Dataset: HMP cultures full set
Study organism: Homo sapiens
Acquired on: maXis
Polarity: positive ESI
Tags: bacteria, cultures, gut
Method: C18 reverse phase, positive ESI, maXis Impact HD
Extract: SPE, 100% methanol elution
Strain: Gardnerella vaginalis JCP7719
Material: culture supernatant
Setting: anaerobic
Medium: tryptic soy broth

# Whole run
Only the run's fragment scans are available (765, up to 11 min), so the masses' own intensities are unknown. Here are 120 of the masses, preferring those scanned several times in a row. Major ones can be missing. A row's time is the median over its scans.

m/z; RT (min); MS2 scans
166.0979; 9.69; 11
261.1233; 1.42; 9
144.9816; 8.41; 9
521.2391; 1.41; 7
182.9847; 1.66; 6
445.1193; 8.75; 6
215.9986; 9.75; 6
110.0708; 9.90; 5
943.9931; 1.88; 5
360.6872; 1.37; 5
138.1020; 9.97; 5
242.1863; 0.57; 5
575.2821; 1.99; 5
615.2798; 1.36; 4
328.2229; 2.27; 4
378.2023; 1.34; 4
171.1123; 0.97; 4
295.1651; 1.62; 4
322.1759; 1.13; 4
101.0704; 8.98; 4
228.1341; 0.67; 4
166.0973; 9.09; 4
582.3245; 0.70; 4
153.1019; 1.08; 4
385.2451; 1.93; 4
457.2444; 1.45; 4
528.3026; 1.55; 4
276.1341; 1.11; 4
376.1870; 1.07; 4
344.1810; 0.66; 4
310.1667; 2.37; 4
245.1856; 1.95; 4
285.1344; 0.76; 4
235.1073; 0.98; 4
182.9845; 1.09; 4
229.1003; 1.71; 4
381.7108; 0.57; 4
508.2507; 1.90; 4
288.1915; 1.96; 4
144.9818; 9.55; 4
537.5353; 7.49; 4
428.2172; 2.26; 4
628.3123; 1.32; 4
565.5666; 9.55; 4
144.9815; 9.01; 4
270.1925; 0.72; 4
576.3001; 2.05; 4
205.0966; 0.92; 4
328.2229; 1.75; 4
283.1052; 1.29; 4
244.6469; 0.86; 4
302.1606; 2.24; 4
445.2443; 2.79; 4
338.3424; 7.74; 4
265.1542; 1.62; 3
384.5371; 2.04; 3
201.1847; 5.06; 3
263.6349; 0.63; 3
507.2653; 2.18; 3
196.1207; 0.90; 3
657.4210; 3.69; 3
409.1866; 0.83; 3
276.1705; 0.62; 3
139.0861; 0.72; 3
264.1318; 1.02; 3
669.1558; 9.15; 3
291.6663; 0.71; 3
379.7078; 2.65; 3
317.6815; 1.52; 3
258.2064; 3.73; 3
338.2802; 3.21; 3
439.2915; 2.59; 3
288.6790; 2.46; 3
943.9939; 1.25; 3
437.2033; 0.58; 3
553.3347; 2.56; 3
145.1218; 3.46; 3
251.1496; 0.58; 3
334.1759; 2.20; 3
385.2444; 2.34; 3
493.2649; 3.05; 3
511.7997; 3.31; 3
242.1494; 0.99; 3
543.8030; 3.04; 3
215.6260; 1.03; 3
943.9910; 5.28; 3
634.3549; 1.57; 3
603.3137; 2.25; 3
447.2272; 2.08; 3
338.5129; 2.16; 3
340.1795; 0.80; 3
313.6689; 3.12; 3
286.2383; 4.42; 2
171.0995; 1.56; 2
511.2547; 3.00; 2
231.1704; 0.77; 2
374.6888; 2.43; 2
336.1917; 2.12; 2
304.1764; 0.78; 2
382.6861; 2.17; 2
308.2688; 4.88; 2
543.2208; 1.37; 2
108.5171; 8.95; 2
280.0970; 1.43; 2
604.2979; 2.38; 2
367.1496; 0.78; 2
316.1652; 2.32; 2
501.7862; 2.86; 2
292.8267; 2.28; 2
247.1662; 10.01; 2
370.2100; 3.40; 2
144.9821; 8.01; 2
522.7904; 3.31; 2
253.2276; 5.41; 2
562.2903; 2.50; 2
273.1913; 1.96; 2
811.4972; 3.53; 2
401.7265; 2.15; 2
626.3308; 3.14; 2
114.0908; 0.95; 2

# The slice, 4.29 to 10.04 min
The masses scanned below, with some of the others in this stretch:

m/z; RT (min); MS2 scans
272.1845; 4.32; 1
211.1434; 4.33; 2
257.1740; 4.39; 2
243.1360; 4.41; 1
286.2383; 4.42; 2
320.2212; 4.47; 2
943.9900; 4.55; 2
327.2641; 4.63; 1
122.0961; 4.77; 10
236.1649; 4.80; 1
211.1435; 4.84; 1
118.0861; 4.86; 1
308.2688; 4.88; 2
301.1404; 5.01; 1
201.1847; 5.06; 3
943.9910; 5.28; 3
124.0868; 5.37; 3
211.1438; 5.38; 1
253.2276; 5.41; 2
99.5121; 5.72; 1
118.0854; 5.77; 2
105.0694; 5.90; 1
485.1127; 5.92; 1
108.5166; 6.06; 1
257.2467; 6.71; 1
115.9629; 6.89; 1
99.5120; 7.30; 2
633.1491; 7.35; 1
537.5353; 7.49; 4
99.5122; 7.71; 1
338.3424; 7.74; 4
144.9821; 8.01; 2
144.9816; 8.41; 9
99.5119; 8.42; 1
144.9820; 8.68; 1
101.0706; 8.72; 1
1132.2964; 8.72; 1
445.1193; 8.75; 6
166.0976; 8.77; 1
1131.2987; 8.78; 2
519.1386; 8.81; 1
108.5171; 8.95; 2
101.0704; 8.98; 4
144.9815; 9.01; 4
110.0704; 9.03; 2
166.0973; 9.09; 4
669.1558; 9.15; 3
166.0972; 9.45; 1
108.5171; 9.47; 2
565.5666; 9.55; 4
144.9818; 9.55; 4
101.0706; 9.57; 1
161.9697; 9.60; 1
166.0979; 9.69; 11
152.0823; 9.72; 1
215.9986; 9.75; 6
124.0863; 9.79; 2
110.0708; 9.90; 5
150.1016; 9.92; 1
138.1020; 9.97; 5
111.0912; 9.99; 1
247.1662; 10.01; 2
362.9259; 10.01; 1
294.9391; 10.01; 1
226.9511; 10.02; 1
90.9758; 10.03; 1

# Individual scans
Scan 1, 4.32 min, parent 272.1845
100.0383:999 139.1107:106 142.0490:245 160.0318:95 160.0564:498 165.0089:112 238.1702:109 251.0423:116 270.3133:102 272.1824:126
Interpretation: Tentative composition C14H26NO4+.
Peaks:
  100.0383: C4H6NO2+
  139.1107: C9H15O+
  142.0490: C6H8NO3+
  272.1824: C14H26NO4+ (precursor)

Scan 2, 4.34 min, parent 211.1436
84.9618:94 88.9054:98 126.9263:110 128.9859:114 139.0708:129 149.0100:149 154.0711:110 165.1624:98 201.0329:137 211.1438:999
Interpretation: The ion is C11H19N2O2+. This scan alone may not settle the call.

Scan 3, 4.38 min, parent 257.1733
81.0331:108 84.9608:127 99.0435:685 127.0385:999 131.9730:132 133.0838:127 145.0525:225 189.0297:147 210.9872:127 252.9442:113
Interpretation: Tentative composition C14H25O4+.
Peaks:
  81.0331: C5H5O+
  99.0435: C5H7O2+
  127.0385: C6H7O3+

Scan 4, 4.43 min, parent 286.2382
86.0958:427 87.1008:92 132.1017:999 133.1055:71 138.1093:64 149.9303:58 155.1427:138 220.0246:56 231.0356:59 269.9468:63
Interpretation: C16H32NO3+; most likely C16H31NO3 as [M+H]+. No structure assigned. This scan alone may not settle the call.
Peaks:
  86.0958: C5H12N+
  132.1017: C6H14NO2+
  155.1427: C10H19O+

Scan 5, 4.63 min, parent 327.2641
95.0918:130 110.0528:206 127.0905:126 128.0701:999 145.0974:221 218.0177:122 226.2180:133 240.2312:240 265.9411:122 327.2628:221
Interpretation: C18H35N2O3+; most likely C18H34N2O3 as [M+H]+. No structure assigned.
Peaks:
  128.0701: C6H10NO2+
  145.0974: C6H13N2O2+
  240.2312: C15H30NO+ loss of C3H5NO2
  327.2628: C18H35N2O3+ (precursor)

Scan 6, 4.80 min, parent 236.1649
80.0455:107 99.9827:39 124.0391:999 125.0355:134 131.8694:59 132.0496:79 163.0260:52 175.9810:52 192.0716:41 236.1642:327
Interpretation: C14H22NO2+; most likely C14H21NO2 as [M+H]+. No structure assigned. This scan alone may not settle the call.
Possible structures for C14H21NO2 [M+H]+ (probability):
  octan-2-yl pyridine-4-carboxylate, CCCCCCC(C)OC(=O)c1ccncc1, p=11%
  other, p=89%
Peaks:
  124.0391: C6H6NO2+
  236.1642: C14H22NO2+ (precursor)

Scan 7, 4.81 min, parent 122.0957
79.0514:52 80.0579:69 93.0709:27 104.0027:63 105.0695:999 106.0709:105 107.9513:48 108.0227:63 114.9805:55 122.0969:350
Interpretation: The ion is C8H12N+. This scan alone may not settle the call.
Peaks:
  105.0695: C8H9+ loss of NH3
  122.0969: C8H12N+ (precursor)

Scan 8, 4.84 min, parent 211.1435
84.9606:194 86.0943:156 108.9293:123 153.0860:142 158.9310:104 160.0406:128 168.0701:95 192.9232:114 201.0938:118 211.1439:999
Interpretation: The ion is C11H19N2O2+. This scan alone may not settle the call. Some main peaks are unassigned, so the spectrum may be mixed.

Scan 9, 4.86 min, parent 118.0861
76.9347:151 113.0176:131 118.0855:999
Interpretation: Tentative composition C5H12NO2+. This scan alone may not settle the call.

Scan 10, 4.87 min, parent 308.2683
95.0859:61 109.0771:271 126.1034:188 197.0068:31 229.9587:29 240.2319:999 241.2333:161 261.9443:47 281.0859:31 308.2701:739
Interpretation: Tentative composition C18H34N3O+. This scan alone may not settle the call.
Possible structures for C18H33N3O [M+H]+ (probability):
  N-(3-imidazol-1-ylpropyl)dodecanamide, CCCCCCCCCCCC(=O)NCCCn1ccnc1, p=24%
  other, p=76%
Peaks:
  95.0859: C7H11+
  240.2319: C15H30NO+ loss of C3H4N2
  308.2701: C18H34N3O+ (precursor)

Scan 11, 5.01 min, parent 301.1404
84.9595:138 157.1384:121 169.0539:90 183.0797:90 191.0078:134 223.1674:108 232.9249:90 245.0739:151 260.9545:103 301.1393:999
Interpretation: Tentative composition C16H22NaO4+. This scan alone may not settle the call.

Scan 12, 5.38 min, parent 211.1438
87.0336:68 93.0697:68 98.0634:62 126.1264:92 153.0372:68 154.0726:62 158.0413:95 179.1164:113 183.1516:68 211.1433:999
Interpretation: C11H19N2O2+; most likely C11H18N2O2 as [M+H]+. No structure assigned.

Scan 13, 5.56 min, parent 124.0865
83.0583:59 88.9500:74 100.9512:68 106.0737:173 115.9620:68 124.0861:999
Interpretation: Tentative composition C6H10N3+. This scan alone may not settle the call.

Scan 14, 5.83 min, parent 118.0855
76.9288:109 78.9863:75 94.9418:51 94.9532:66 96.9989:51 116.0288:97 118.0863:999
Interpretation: The ion is C5H12NO2+. This scan alone may not settle the call.

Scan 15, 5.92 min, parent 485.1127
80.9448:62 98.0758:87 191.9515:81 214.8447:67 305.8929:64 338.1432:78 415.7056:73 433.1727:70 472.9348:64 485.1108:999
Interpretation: Tentative composition C23H21F3N2NaO3S+. Another ion of the same compound would help confirm this.

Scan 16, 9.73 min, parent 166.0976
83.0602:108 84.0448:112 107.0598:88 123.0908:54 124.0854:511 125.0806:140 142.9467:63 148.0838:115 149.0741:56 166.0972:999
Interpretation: C8H12N3O+; most likely C8H11N3O as [M+H]+. No structure assigned. This scan alone may not settle the call.
Possible structures for C8H11N3O [M+H]+ (probability):
  N-(2,5-dimethylpyrimidin-4-yl)acetamide, CC(=O)Nc1nc(C)ncc1C (in silico), p=7%
  CC(=O)Nc1cnc(C)nc1C (in silico), p=3%
  CC(=O)Nc1nc(C)cnc1C (in silico), p=3%
  other, p=87%
Peaks:
  83.0602: C4H7N2+ loss of C4H5NO
  84.0448: C4H6NO+ loss of C4H6N2
  107.0598: C6H7N2+ loss of C2H5NO
  123.0908: C7H11N2+ loss of HNCO
  124.0854: C6H10N3+ loss of C2H2O
  166.0972: C8H12N3O+ (precursor)

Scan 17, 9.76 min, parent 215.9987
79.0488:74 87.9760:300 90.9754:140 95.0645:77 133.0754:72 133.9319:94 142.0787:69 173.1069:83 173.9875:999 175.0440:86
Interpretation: Precursor loses C2H2O to 173.9875.

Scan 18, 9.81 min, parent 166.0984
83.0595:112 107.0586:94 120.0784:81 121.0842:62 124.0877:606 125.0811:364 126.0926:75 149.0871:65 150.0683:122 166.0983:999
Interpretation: Tentative composition C8H12N3O+. This scan alone may not settle the call.

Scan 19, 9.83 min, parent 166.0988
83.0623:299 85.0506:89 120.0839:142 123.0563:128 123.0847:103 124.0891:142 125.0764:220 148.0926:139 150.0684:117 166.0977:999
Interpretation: Tentative composition C8H12N3O+. This scan alone may not settle the call.

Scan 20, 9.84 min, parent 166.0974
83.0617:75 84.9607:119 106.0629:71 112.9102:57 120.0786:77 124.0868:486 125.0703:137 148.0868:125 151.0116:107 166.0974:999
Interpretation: C8H12N3O+; most likely C8H11N3O as [M+H]+. No structure assigned.
Possible structures for C8H11N3O [M+H]+ (probability):
  CC(=O)Nc1cc(C)cc(N)n1 (in silico), p=4%
  CC(=O)Nc1ccc(C)c(N)n1 (in silico), p=4%
  CC(=O)Nc1nc(N)ccc1C (in silico), p=4%
  other, p=88%
Peaks:
  124.0868: C6H10N3+ loss of C2H2O
  125.0703: C6H9N2O+ loss of C2H3N
  148.0868: C8H10N3+ loss of H2O
  166.0974: C8H12N3O+ (precursor)

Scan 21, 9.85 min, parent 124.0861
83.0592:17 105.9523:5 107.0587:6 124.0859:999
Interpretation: The ion is C6H10N3+. This scan alone may not settle the call.
Peaks:
  83.0592: C4H7N2+ loss of C2H3N
  124.0859: C6H10N3+ (precursor)

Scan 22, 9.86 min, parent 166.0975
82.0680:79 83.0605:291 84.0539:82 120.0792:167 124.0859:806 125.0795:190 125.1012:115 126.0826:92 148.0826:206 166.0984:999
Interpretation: C8H12N3O+; most likely C8H11N3O as [M+H]+. No structure assigned. This scan alone may not settle the call.
Possible structures for C8H11N3O [M+H]+ (probability):
  N-(4,6-dimethylpyrimidin-2-yl)acetamide, CC(=O)Nc1nc(C)cc(C)n1, p=16%
  other, p=84%
Peaks:
  83.0605: C4H7N2+ loss of C4H5NO
  124.0859: C6H10N3+ loss of C2H2O
  166.0984: C8H12N3O+ (precursor)

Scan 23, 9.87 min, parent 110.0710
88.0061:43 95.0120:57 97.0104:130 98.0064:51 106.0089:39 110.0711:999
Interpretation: C5H8N3+; most likely C5H7N3 as [M+H]+. No structure assigned.

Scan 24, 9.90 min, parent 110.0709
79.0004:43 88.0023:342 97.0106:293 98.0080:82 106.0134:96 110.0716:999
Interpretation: The ion is C5H8N3+. This scan alone may not settle the call.

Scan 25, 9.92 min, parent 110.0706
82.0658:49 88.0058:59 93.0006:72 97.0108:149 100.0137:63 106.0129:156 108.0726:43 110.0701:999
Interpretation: The ion is C5H8N3+. This scan alone may not settle the call.

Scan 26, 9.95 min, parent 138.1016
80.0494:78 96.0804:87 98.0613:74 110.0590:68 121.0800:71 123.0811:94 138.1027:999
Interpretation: The ion is C7H12N3+. This scan alone may not settle the call.

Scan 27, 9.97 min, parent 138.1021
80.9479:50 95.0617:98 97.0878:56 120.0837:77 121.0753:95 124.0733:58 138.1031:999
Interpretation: C7H12N3+; most likely C7H11N3 as [M+H]+. No structure assigned.

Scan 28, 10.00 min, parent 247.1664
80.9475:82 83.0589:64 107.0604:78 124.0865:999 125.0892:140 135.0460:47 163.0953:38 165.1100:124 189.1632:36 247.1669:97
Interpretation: The ion is C12H19N6+. This scan alone may not settle the call.
Peaks:
  83.0589: C4H7N2+
  107.0604: C6H7N2+
  124.0865: C6H10N3+
  247.1669: C12H19N6+ (precursor)

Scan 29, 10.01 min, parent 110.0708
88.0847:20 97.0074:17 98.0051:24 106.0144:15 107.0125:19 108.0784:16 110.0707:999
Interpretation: Tentative composition C5H8N3+.

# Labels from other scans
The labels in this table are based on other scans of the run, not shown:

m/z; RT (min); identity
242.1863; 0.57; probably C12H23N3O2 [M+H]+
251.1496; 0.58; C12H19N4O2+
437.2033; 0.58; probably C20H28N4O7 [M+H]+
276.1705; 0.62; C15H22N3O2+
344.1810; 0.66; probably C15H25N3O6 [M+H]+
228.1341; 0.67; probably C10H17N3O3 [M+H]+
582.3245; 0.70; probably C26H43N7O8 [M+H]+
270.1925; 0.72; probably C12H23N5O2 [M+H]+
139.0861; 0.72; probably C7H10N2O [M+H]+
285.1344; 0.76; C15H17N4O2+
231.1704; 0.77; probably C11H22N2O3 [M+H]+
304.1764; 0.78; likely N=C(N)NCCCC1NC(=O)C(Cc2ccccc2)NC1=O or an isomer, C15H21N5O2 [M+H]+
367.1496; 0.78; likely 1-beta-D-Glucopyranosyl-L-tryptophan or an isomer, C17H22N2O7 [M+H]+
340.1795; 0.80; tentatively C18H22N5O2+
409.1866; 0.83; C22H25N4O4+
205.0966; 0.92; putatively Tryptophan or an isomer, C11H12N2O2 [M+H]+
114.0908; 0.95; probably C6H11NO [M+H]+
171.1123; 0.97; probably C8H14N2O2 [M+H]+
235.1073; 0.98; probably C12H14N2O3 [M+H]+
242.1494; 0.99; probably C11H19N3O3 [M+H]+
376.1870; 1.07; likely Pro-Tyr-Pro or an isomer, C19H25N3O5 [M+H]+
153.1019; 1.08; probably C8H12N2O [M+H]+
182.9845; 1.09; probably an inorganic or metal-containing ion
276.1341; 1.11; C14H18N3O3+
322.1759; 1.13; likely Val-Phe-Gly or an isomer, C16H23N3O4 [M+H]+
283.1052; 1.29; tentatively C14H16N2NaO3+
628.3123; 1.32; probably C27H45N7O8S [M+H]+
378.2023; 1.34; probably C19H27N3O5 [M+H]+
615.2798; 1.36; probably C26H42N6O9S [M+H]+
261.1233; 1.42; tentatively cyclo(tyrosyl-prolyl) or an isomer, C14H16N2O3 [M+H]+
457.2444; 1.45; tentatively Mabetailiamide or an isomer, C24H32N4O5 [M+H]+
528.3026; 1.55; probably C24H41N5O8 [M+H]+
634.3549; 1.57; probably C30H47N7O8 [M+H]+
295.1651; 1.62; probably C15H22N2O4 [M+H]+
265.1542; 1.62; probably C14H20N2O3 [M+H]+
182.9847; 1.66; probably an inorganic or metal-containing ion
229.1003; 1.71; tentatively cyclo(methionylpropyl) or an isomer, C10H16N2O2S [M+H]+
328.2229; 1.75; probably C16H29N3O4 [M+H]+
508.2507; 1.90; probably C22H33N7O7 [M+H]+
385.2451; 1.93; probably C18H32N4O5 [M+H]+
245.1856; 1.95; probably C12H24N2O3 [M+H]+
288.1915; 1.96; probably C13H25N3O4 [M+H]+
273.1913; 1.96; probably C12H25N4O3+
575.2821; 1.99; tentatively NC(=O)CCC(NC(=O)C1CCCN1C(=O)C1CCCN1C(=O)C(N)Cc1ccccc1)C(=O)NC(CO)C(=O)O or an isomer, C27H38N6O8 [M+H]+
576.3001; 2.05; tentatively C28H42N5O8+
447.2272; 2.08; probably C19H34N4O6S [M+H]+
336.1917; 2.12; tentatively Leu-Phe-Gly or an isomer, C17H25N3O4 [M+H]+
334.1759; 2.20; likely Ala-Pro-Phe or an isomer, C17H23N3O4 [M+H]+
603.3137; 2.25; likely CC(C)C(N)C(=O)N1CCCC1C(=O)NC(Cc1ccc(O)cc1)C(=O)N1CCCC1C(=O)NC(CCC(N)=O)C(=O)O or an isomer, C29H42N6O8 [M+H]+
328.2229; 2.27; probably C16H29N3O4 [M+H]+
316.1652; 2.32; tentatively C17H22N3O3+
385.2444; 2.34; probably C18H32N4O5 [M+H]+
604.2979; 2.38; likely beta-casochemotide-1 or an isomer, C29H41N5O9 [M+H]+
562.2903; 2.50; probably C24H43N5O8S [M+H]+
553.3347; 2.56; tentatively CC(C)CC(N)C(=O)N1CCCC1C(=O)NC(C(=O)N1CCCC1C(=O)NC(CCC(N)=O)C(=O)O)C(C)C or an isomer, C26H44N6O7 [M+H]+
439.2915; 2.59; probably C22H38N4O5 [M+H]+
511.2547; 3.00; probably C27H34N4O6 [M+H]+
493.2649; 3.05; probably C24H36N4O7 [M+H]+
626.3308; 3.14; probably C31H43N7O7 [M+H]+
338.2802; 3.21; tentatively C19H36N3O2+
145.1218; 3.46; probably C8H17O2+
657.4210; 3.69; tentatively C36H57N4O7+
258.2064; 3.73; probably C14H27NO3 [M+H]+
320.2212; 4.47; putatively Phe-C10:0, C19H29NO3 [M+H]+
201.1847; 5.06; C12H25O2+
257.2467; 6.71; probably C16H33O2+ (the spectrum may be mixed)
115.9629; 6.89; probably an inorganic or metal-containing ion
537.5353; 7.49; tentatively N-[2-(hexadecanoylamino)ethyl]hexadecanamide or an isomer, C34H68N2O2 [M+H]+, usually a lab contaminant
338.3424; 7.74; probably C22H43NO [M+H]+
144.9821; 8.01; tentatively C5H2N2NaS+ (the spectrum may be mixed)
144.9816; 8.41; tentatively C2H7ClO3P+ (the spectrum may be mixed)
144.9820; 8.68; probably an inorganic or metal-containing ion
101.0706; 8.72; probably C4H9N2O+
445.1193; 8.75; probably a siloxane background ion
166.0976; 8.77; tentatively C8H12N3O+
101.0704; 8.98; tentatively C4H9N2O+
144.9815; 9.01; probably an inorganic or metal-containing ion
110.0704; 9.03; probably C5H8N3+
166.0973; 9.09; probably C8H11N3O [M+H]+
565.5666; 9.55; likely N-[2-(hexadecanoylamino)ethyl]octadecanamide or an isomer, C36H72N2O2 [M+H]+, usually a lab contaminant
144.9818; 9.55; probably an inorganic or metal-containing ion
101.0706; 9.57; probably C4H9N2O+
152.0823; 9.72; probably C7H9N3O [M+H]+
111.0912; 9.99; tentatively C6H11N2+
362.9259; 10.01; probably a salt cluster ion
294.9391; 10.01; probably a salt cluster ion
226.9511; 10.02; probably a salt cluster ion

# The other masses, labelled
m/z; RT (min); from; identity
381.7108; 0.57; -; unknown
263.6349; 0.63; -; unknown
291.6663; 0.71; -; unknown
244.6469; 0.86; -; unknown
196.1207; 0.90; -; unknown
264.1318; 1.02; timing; probably [M+Na]+ of the molecule that gives 242.1494 (C11H19N3O3)
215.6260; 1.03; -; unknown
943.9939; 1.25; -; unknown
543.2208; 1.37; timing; probably [2M+Na]+ of the molecule that gives 261.1233 (tentatively cyclo(tyrosyl-prolyl) or an isomer)
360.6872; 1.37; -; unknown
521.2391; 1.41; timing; probably [2M+H]+ of the molecule that gives 261.1233 (tentatively cyclo(tyrosyl-prolyl) or an isomer)
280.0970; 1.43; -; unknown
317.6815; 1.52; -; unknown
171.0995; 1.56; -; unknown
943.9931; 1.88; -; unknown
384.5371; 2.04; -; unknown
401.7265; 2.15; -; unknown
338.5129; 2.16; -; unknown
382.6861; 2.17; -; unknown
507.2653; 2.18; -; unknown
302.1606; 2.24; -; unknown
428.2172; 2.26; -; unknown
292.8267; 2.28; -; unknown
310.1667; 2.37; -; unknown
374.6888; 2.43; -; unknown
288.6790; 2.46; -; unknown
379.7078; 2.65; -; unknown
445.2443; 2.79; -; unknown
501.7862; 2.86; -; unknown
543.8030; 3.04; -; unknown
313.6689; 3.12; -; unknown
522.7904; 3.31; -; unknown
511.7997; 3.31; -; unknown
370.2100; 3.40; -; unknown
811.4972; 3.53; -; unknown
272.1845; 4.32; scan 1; tentatively C14H26NO4+
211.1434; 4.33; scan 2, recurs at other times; probably C11H19N2O2+ (perhaps background, or a peak's tail)
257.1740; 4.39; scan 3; tentatively C14H25O4+
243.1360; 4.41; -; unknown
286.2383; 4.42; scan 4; probably C16H31NO3 [M+H]+
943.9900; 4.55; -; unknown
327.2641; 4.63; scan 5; probably C18H34N2O3 [M+H]+
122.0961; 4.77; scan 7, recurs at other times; probably C8H12N+ (perhaps background, or a peak's tail)
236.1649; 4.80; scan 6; probably C14H21NO2 [M+H]+
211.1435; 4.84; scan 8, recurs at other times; probably C11H19N2O2+ (the spectrum may be mixed) (perhaps background, or a peak's tail)
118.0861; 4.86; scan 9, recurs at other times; tentatively C5H12NO2+ (perhaps background, or a peak's tail)
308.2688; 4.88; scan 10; tentatively C18H34N3O+
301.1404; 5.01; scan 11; tentatively C16H22NaO4+
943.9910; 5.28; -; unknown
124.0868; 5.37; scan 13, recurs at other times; tentatively C6H10N3+ (perhaps background, or a peak's tail)
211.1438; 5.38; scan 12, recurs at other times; probably C11H18N2O2 [M+H]+ (perhaps background, or a peak's tail)
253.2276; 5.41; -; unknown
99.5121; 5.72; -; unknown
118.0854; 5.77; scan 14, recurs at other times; probably C5H12NO2+ (perhaps background, or a peak's tail)
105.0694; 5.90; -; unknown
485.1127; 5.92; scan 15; tentatively C23H21F3N2NaO3S+
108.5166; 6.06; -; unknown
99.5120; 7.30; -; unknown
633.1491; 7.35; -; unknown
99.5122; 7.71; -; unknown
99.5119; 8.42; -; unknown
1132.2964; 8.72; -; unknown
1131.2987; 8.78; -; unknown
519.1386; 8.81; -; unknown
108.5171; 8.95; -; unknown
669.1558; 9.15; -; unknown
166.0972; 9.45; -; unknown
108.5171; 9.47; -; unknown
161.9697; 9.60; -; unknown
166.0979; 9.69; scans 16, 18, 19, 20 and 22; probably C8H11N3O [M+H]+
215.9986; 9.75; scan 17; unknown
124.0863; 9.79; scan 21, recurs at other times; probably C6H10N3+ (perhaps background, or a peak's tail)
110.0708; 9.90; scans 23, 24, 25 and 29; probably C5H7N3 [M+H]+
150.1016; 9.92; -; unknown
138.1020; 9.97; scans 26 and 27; probably C7H11N3 [M+H]+
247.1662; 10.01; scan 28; probably C12H19N6+
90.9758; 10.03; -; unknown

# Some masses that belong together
- At 0.99 min, 2 masses probably come from one molecule, C11H19N3O3: 242.1494 [M+H]+ and 264.1318 [M+Na]+.
- At 1.42 min, 3 masses probably come from one molecule, tentatively cyclo(tyrosyl-prolyl) or an isomer (C14H16N2O3): 261.1233 [M+H]+, 521.2391 [2M+H]+ and 543.2208 [2M+Na]+.